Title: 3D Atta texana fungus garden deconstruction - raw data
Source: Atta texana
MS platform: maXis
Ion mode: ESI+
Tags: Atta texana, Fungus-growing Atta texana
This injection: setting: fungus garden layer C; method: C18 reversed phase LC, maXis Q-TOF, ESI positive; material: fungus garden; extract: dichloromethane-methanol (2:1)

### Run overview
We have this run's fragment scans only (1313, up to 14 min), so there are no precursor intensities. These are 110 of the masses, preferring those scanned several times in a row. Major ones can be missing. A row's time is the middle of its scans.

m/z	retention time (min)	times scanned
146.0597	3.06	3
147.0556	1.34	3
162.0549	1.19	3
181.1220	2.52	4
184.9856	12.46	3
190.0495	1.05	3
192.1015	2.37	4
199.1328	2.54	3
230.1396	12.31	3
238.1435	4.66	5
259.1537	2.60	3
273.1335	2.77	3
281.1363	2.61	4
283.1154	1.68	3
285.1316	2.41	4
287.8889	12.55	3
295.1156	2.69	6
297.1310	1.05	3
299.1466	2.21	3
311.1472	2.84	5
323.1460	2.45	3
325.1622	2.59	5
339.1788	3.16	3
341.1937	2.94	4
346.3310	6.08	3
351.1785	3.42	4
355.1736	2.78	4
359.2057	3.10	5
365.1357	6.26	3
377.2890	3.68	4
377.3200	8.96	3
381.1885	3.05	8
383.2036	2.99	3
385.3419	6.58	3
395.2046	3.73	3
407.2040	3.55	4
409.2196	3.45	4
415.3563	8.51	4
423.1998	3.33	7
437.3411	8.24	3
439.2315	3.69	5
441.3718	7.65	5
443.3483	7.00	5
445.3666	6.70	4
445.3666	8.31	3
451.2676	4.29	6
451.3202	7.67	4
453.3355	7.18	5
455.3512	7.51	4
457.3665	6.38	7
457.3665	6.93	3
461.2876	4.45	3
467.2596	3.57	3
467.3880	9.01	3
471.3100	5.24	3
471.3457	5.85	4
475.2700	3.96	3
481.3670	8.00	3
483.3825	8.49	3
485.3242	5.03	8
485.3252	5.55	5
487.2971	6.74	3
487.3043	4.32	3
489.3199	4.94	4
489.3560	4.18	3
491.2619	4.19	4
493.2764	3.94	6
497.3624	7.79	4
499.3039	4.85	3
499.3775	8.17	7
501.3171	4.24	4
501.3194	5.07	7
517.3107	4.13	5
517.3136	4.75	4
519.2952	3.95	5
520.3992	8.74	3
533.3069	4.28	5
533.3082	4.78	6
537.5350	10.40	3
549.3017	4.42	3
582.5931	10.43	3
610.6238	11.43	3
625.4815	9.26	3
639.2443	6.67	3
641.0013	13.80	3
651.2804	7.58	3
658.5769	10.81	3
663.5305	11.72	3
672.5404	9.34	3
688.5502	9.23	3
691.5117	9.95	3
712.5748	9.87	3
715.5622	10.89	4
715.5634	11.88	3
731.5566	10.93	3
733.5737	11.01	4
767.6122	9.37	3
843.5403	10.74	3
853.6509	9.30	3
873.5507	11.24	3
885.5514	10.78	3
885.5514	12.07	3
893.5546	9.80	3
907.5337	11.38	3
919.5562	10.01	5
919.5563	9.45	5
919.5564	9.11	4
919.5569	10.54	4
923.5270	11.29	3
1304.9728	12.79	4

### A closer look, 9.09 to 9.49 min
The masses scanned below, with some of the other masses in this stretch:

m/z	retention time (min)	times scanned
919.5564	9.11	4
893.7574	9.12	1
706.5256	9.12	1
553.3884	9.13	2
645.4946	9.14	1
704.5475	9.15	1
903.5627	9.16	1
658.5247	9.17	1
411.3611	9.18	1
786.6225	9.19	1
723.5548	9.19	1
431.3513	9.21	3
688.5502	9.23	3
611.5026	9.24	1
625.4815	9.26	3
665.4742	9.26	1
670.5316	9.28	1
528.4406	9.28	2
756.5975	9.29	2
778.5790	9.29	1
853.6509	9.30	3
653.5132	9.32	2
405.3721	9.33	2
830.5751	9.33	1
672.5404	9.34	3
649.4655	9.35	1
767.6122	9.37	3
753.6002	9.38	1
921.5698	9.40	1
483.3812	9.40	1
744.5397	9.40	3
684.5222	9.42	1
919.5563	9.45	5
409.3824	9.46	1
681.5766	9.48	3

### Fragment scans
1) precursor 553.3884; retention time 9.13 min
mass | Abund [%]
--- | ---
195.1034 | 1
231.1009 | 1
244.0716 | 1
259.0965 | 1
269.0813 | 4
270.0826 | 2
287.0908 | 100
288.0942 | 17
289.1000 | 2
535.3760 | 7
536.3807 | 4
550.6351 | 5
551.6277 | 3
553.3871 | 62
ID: The ion is C35H53O5+. Likely class: Prenol lipids.
Fragment ions: m/z 269.0813 C16H13O4+; m/z 287.0908 C16H15O5+; m/z 535.3760 C35H51O4+ (H2O lost); m/z 553.3871 C35H53O5+ (precursor)

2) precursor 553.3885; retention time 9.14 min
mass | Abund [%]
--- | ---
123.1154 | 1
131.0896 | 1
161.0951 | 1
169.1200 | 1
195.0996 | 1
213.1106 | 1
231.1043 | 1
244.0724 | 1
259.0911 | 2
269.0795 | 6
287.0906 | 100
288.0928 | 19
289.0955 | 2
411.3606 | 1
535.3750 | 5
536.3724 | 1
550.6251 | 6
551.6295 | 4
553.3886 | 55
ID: Likely formula C35H52O5 ([M+H]+, ion C35H53O5+).
Fragment ions: m/z 269.0795 C16H13O4+; m/z 287.0906 C16H15O5+; m/z 535.3750 C35H51O4+ (H2O lost); m/z 553.3886 C35H53O5+ (precursor)

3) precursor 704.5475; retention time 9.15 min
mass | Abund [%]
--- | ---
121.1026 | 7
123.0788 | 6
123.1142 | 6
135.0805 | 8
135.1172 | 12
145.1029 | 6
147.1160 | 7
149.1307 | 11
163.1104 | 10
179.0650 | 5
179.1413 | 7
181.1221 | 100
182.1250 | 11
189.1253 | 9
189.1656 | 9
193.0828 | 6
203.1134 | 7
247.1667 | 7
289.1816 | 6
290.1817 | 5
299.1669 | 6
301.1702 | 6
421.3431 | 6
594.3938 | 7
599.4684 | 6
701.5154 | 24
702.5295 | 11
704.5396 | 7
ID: Small ions: 135.1172 C10H15+, 135.0805 C9H11O+. No formula scored well. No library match.

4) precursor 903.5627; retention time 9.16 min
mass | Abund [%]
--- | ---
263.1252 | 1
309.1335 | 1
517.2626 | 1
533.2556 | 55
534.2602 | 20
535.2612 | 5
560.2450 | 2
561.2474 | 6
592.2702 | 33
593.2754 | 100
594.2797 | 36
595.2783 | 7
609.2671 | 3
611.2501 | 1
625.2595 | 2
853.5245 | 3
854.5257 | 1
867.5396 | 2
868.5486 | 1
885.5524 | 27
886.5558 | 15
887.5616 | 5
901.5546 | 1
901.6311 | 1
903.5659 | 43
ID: Ion formula probably C55H75N4O7+.
Fragment ions: m/z 561.2474 C34H33N4O4+; m/z 592.2702 C37H38NO6+; m/z 593.2754 C35H37N4O5+; m/z 885.5524 C55H73N4O6+ (H2O lost); m/z 886.5558 C55H74N4O6+•; m/z 903.5659 C55H75N4O7+ (precursor)

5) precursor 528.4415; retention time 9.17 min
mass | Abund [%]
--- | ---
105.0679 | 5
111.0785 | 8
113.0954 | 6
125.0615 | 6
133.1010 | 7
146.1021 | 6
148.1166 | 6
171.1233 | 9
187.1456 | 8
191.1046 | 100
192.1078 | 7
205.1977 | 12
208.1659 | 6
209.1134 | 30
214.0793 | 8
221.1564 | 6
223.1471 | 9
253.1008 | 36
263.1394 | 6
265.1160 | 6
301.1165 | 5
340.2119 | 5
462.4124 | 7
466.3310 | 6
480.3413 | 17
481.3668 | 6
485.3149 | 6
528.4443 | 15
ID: Small ions: 171.1233 C7H15N4O+. No formula scored well. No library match.

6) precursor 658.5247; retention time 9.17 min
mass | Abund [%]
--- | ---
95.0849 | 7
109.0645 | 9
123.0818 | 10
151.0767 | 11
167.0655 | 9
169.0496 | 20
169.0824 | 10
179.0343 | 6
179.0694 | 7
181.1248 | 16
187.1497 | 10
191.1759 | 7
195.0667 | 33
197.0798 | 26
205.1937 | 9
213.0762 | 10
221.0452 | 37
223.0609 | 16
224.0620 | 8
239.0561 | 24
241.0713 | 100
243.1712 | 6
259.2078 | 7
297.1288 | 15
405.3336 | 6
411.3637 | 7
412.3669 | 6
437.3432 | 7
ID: Ion formula probably C37H72NO8+.
Fragment ions: m/z 95.0849 C7H11+; m/z 109.0645 C7H9O+; m/z 169.0496 C8H9O4+; m/z 179.0343 C9H7O4+; m/z 179.0694 C10H11O3+; m/z 195.0667 C13H9NO+•; m/z 197.0798 C10H13O4+; m/z 213.0762 C10H13O5+; m/z 221.0452 C11H9O5+; m/z 223.0609 C11H11O5+; m/z 241.0713 C11H13O6+

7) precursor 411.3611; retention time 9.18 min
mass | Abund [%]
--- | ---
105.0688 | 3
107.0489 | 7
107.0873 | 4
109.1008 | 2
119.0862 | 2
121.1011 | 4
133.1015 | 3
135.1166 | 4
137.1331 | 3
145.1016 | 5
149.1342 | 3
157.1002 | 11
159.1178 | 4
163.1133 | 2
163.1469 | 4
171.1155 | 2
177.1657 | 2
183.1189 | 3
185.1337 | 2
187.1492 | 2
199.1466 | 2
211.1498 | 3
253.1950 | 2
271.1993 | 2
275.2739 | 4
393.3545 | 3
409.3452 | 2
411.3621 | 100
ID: The ion is C29H47O+.

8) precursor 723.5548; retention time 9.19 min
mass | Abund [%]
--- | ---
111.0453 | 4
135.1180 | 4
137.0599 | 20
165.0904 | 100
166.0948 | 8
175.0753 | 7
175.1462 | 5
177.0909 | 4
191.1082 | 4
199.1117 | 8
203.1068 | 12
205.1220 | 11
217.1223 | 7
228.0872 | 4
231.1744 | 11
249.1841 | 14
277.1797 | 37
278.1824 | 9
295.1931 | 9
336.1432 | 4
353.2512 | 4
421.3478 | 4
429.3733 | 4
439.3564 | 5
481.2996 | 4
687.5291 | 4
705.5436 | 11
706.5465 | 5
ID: Ion formula probably C46H75O6+.
Fragment ions: m/z 137.0599 C8H9O2+; m/z 165.0904 C10H13O2+; m/z 175.0753 C11H11O2+; m/z 177.0909 C11H13O2+; m/z 199.1117 C14H15O+; m/z 203.1068 C13H15O2+; m/z 205.1220 C13H17O2+; m/z 217.1223 C14H17O2+; m/z 231.1744 C16H23O+; m/z 249.1841 C16H25O2+; m/z 277.1797 C17H25O3+; m/z 421.3478 C30H45O+; m/z 439.3564 C30H47O2+; m/z 705.5436 C46H73O5+ (H2O lost)

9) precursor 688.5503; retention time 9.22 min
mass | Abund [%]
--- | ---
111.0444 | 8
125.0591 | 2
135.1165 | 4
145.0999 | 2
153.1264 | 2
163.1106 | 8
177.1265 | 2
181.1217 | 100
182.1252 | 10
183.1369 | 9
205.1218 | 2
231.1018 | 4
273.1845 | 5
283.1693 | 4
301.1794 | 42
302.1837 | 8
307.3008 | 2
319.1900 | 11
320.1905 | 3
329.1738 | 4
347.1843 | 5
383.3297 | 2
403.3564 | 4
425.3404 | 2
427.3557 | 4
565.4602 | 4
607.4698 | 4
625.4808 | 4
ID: Ion formula probably C42H74NO6+. A better scan would help confirm this.
Fragment ions: m/z 111.0444 C6H7O2+; m/z 135.1165 C10H15+; m/z 163.1106 C11H15O+; m/z 181.1217 C11H17O2+; m/z 183.1369 C11H19O2+; m/z 231.1018 C14H15O3+; m/z 273.1845 C18H25O2+; m/z 301.1794 C19H25O3+; m/z 319.1900 C19H27O4+; m/z 329.1738 C20H25O4+; m/z 347.1843 C20H27O5+; m/z 403.3564 C27H47O2+; m/z 427.3557 C29H47O2+; m/z 625.4808 C40H65O5+

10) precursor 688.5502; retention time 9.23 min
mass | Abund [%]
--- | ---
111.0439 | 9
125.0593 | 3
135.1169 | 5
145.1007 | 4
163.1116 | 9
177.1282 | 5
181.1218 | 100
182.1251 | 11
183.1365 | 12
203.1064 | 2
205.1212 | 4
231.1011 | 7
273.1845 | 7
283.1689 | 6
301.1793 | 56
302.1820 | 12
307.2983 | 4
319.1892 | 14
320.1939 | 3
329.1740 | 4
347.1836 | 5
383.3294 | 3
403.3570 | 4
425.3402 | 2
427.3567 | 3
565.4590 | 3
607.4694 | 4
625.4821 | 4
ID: Ion formula probably C42H74NO6+. A better scan would help confirm this.
Fragment ions: m/z 111.0439 C6H7O2+; m/z 135.1169 C10H15+; m/z 163.1116 C11H15O+; m/z 177.1282 C12H17O+; m/z 181.1218 C11H17O2+; m/z 231.1011 C14H15O3+; m/z 273.1845 C18H25O2+; m/z 283.1689 C19H23O2+; m/z 301.1793 C19H25O3+; m/z 319.1892 C19H27O4+; m/z 347.1836 C20H27O5+; m/z 403.3570 C27H47O2+; m/z 625.4821 C40H65O5+

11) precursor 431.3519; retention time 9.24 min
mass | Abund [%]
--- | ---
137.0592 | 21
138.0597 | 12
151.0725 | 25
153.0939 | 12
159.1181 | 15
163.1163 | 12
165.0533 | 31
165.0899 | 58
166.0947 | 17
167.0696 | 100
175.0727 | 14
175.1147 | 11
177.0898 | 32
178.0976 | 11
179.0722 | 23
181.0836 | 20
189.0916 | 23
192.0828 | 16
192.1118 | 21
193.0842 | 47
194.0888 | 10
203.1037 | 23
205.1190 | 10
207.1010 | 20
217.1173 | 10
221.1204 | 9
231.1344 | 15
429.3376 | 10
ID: Ion formula probably C28H47O3+. A better scan would help confirm this.

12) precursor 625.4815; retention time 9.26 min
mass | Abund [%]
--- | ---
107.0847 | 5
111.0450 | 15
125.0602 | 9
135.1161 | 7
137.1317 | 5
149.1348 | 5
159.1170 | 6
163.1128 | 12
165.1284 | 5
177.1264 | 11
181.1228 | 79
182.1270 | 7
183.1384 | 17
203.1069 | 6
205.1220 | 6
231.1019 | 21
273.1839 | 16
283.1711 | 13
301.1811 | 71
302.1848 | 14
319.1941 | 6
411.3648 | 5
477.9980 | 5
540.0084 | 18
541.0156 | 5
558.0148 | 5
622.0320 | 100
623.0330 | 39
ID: Small ions: 159.1170 C12H15+, 135.1161 C10H15+, 125.0602 C7H9O2+. No formula scored well. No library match.

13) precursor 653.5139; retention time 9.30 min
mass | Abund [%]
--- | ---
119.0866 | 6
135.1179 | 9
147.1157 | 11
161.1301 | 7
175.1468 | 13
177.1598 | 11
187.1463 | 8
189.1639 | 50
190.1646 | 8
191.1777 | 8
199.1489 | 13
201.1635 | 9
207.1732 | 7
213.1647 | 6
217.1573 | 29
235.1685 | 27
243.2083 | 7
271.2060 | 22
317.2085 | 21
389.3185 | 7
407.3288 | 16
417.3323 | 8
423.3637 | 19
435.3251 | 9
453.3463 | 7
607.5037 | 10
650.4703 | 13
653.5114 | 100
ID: Likely formula C42H68O5 ([M+H]+, ion C42H69O5+). A better scan would help confirm this.
Possible structures for C42H68O5 [M+H]+ (probability): CCCCCCCCCCCC(=O)OC1CCC2(C)C(CCC3(C)C2C(=O)C=C2C4CC(C)(C(=O)O)CCC4(C)CCC23C)C1(C)C: 27%; C=C(C)C12CC(OC(=O)CCCCCCCCCCC)C3(CCC4(C)C(CCC5C6(C)CCC(O)C(C)(C)C6CCC54C)C13)C(=O)O2: 5%; CCCCCCCCCCCC(=O)OC(=O)C1(C)CCC2(C)CCC3(C)C(=CC(=O)C4C5(C)CCC(O)C(C)(C)C5CCC43C)C2C1: 3%; other: 65%
Fragment ions: m/z 189.1639 C14H21+; m/z 199.1489 C15H19+; m/z 201.1635 C15H21+; m/z 207.1732 C14H23O+; m/z 235.1685 C15H23O2+; m/z 271.2060 C19H27O+; m/z 389.3185 C29H41+; m/z 407.3288 C29H43O+; m/z 423.3637 C30H47O+; m/z 435.3251 C30H43O2+; m/z 653.5114 C42H69O5+ (precursor)

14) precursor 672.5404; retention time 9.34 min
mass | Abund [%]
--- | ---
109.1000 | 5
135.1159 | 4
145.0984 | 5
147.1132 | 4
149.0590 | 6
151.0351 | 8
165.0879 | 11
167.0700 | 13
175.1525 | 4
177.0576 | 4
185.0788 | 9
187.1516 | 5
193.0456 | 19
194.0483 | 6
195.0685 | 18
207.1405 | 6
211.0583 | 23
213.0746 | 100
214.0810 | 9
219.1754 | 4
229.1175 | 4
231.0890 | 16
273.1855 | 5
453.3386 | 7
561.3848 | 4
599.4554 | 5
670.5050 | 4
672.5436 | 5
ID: Ion formula probably C38H74NO8+. A better scan would help confirm this.
Fragment ions: m/z 135.1159 C10H15+; m/z 149.0590 C9H9O2+; m/z 167.0700 C9H11O3+; m/z 195.0685 C13H9NO+•; m/z 213.0746 C10H13O5+; m/z 231.0890 C13H13NO3+•; m/z 273.1855 C18H25O2+; m/z 672.5436 C38H74NO8+ (precursor)

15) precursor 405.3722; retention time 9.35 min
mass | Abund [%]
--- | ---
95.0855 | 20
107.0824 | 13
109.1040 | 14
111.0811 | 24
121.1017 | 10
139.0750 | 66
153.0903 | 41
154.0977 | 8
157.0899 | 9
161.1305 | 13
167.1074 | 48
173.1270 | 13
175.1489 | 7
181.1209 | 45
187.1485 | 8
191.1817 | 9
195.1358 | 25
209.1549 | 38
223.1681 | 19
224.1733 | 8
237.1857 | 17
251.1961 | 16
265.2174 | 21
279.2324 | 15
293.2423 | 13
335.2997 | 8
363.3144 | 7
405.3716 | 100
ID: Ion formula probably C27H49O2+. A better scan would help confirm this.
Fragment ions: m/z 95.0855 C7H11+; m/z 111.0811 C7H11O+; m/z 139.0750 C8H11O2+; m/z 153.0903 C9H13O2+; m/z 167.1074 C10H15O2+; m/z 175.1489 C13H19+; m/z 187.1485 C14H19+; m/z 223.1681 C14H23O2+; m/z 237.1857 C15H25O2+; m/z 279.2324 C18H31O2+; m/z 405.3716 C27H49O2+ (precursor)

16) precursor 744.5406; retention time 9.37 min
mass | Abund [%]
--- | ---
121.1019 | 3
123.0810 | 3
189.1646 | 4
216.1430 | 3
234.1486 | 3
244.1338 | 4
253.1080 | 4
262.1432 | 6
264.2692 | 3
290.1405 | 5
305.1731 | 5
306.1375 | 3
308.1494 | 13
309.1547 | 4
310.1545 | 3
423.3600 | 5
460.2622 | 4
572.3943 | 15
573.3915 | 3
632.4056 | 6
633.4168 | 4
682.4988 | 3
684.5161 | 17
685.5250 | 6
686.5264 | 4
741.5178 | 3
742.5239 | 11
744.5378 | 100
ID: Small ions: 123.0810 C8H11O+. No formula scored well. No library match.

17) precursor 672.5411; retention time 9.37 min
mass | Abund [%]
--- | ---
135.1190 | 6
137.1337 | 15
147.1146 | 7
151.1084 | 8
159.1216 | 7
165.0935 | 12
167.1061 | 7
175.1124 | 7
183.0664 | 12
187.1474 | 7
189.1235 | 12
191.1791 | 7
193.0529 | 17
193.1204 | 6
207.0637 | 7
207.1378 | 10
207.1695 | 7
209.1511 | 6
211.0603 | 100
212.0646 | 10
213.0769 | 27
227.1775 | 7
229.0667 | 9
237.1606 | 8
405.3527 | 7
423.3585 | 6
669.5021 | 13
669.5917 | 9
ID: Ion formula probably C38H74NO8+. A better scan would help confirm this.

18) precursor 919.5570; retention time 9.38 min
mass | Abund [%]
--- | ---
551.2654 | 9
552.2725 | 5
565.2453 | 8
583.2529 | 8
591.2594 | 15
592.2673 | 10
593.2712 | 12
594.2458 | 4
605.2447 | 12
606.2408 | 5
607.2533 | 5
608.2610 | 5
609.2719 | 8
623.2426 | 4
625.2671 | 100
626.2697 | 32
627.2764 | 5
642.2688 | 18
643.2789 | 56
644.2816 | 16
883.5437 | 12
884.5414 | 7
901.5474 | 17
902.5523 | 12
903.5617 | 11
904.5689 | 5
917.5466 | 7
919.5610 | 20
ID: Likely formula C55H74N4O8 ([M+H]+, ion C55H75N4O8+). A better scan would help confirm this.
Fragment ions: m/z 565.2453 C33H33N4O5+; m/z 583.2529 C33H35N4O6+; m/z 591.2594 C35H35N4O5+; m/z 593.2712 C32H39N3O8+•; m/z 594.2458 C36H36NO7+; m/z 607.2533 C35H35N4O6+; m/z 608.2610 C37H38NO7+; m/z 609.2719 C35H37N4O6+; m/z 625.2671 C35H37N4O7+; m/z 642.2688 C35H38N4O8+•; m/z 643.2789 C35H39N4O8+; m/z 901.5474 C55H73N4O7+ (H2O lost); m/z 902.5523 C55H74N4O7+•; m/z 919.5610 C55H75N4O8+ (precursor)

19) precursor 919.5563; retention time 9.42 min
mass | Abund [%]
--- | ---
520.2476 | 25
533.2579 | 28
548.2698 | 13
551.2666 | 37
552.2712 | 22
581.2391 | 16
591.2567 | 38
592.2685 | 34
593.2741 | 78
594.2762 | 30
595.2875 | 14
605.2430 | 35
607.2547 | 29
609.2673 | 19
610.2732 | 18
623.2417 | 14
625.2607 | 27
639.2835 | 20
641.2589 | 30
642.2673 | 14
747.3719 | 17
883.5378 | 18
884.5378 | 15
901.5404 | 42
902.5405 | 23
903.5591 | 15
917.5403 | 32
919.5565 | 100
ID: Likely formula C55H74N4O8 ([M+H]+, ion C55H75N4O8+). A better scan would help confirm this.
Fragment ions: m/z 520.2476 C34H34NO4+; m/z 533.2579 C26H37N4O8+; m/z 551.2666 C33H35N4O4+; m/z 581.2391 C33H33N4O6+; m/z 592.2685 C37H38NO6+; m/z 593.2741 C35H37N4O5+; m/z 595.2875 C32H41N3O8+•; m/z 605.2430 C37H35NO7+•; m/z 607.2547 C35H35N4O6+; m/z 609.2673 C35H37N4O6+; m/z 639.2835 C36H39N4O7+; m/z 641.2589 C35H37N4O8+; m/z 642.2673 C35H38N4O8+•; m/z 747.3719 C44H51N4O7+; m/z 883.5378 C55H71N4O6+ (2 H2O lost); m/z 919.5565 C55H75N4O8+ (precursor)

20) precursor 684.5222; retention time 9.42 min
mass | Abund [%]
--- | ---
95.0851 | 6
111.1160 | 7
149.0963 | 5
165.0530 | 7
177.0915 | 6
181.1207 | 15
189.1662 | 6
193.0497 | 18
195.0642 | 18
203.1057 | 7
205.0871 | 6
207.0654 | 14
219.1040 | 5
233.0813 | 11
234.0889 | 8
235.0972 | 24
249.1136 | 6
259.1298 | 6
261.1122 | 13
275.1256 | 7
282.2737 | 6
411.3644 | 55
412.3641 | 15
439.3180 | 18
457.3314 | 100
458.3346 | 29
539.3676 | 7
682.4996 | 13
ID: Small ions: 149.0963 C10H13O+, 111.1160 C8H15+, 95.0851 C7H11+. No formula scored well. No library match.

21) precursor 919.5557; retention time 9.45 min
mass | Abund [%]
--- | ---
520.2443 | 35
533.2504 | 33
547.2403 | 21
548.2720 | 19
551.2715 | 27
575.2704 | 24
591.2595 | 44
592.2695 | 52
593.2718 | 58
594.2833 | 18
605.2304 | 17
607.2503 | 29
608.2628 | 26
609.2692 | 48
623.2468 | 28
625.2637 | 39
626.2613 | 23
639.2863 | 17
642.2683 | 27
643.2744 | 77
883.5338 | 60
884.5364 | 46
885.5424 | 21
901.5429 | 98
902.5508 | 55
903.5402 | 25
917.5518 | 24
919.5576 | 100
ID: Likely formula C55H74N4O8 ([M+H]+, ion C55H75N4O8+).
Fragment ions: m/z 520.2443 C29H34N3O6+; m/z 533.2504 C32H37O7+; m/z 591.2595 C35H35N4O5+; m/z 592.2695 C37H38NO6+; m/z 593.2718 C32H39N3O8+•; m/z 605.2304 C36H33N2O7+; m/z 608.2628 C37H38NO7+; m/z 609.2692 C35H37N4O6+; m/z 623.2468 C35H35N4O7+; m/z 625.2637 C35H37N4O7+; m/z 626.2613 C36H38N2O8+•; m/z 642.2683 C35H38N4O8+•; m/z 643.2744 C35H39N4O8+; m/z 883.5338 C55H71N4O6+ (2 H2O lost); m/z 901.5429 C55H73N4O7+ (H2O lost); m/z 902.5508 C55H74N4O7+•; m/z 903.5402 C55H73N3O8+•

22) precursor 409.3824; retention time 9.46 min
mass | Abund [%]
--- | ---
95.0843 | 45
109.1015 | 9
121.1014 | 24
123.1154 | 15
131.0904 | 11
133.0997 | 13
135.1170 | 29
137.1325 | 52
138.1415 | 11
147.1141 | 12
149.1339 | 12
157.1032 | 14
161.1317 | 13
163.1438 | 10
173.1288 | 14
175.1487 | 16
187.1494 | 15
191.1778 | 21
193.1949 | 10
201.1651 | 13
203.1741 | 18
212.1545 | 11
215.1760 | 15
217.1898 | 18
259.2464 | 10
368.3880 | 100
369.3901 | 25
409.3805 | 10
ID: The ion is C30H49+. A better scan would help confirm this.

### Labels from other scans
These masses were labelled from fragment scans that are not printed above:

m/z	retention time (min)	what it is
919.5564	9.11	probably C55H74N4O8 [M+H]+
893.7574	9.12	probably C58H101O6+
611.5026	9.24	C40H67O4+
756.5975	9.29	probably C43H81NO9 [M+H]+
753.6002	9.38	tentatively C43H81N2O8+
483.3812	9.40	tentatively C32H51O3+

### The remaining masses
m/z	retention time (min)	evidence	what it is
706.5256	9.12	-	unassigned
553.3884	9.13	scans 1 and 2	probably C35H52O5 [M+H]+
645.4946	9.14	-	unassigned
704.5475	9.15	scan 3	unassigned
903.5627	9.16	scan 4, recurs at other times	tentatively C55H75N4O7+ (perhaps background, or a peak's tail)
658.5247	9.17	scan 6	tentatively C37H72NO8+
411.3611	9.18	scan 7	probably C29H47O+
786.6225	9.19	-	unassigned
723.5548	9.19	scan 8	tentatively C46H75O6+
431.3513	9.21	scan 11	tentatively C28H47O3+
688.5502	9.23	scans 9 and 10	tentatively C42H74NO6+
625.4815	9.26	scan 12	unassigned
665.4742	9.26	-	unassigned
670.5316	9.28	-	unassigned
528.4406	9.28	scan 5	unassigned
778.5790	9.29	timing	probably [M+Na]+ of the molecule that gives 756.5975 (C43H81NO9)
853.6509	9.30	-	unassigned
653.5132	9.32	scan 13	probably C42H68O5 [M+H]+
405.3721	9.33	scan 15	tentatively C27H49O2+
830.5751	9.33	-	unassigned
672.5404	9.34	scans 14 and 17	tentatively C38H74NO8+
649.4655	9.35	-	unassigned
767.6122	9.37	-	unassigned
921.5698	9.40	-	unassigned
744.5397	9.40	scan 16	unassigned
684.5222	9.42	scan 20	unassigned
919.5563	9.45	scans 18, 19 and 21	probably C55H74N4O8 [M+H]+
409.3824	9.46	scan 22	probably C30H49+
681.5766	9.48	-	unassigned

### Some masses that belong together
- At 9.29 min, 2 masses probably come from one molecule, C43H81NO9: 756.5975 [M+H]+ and 778.5790 [M+Na]+.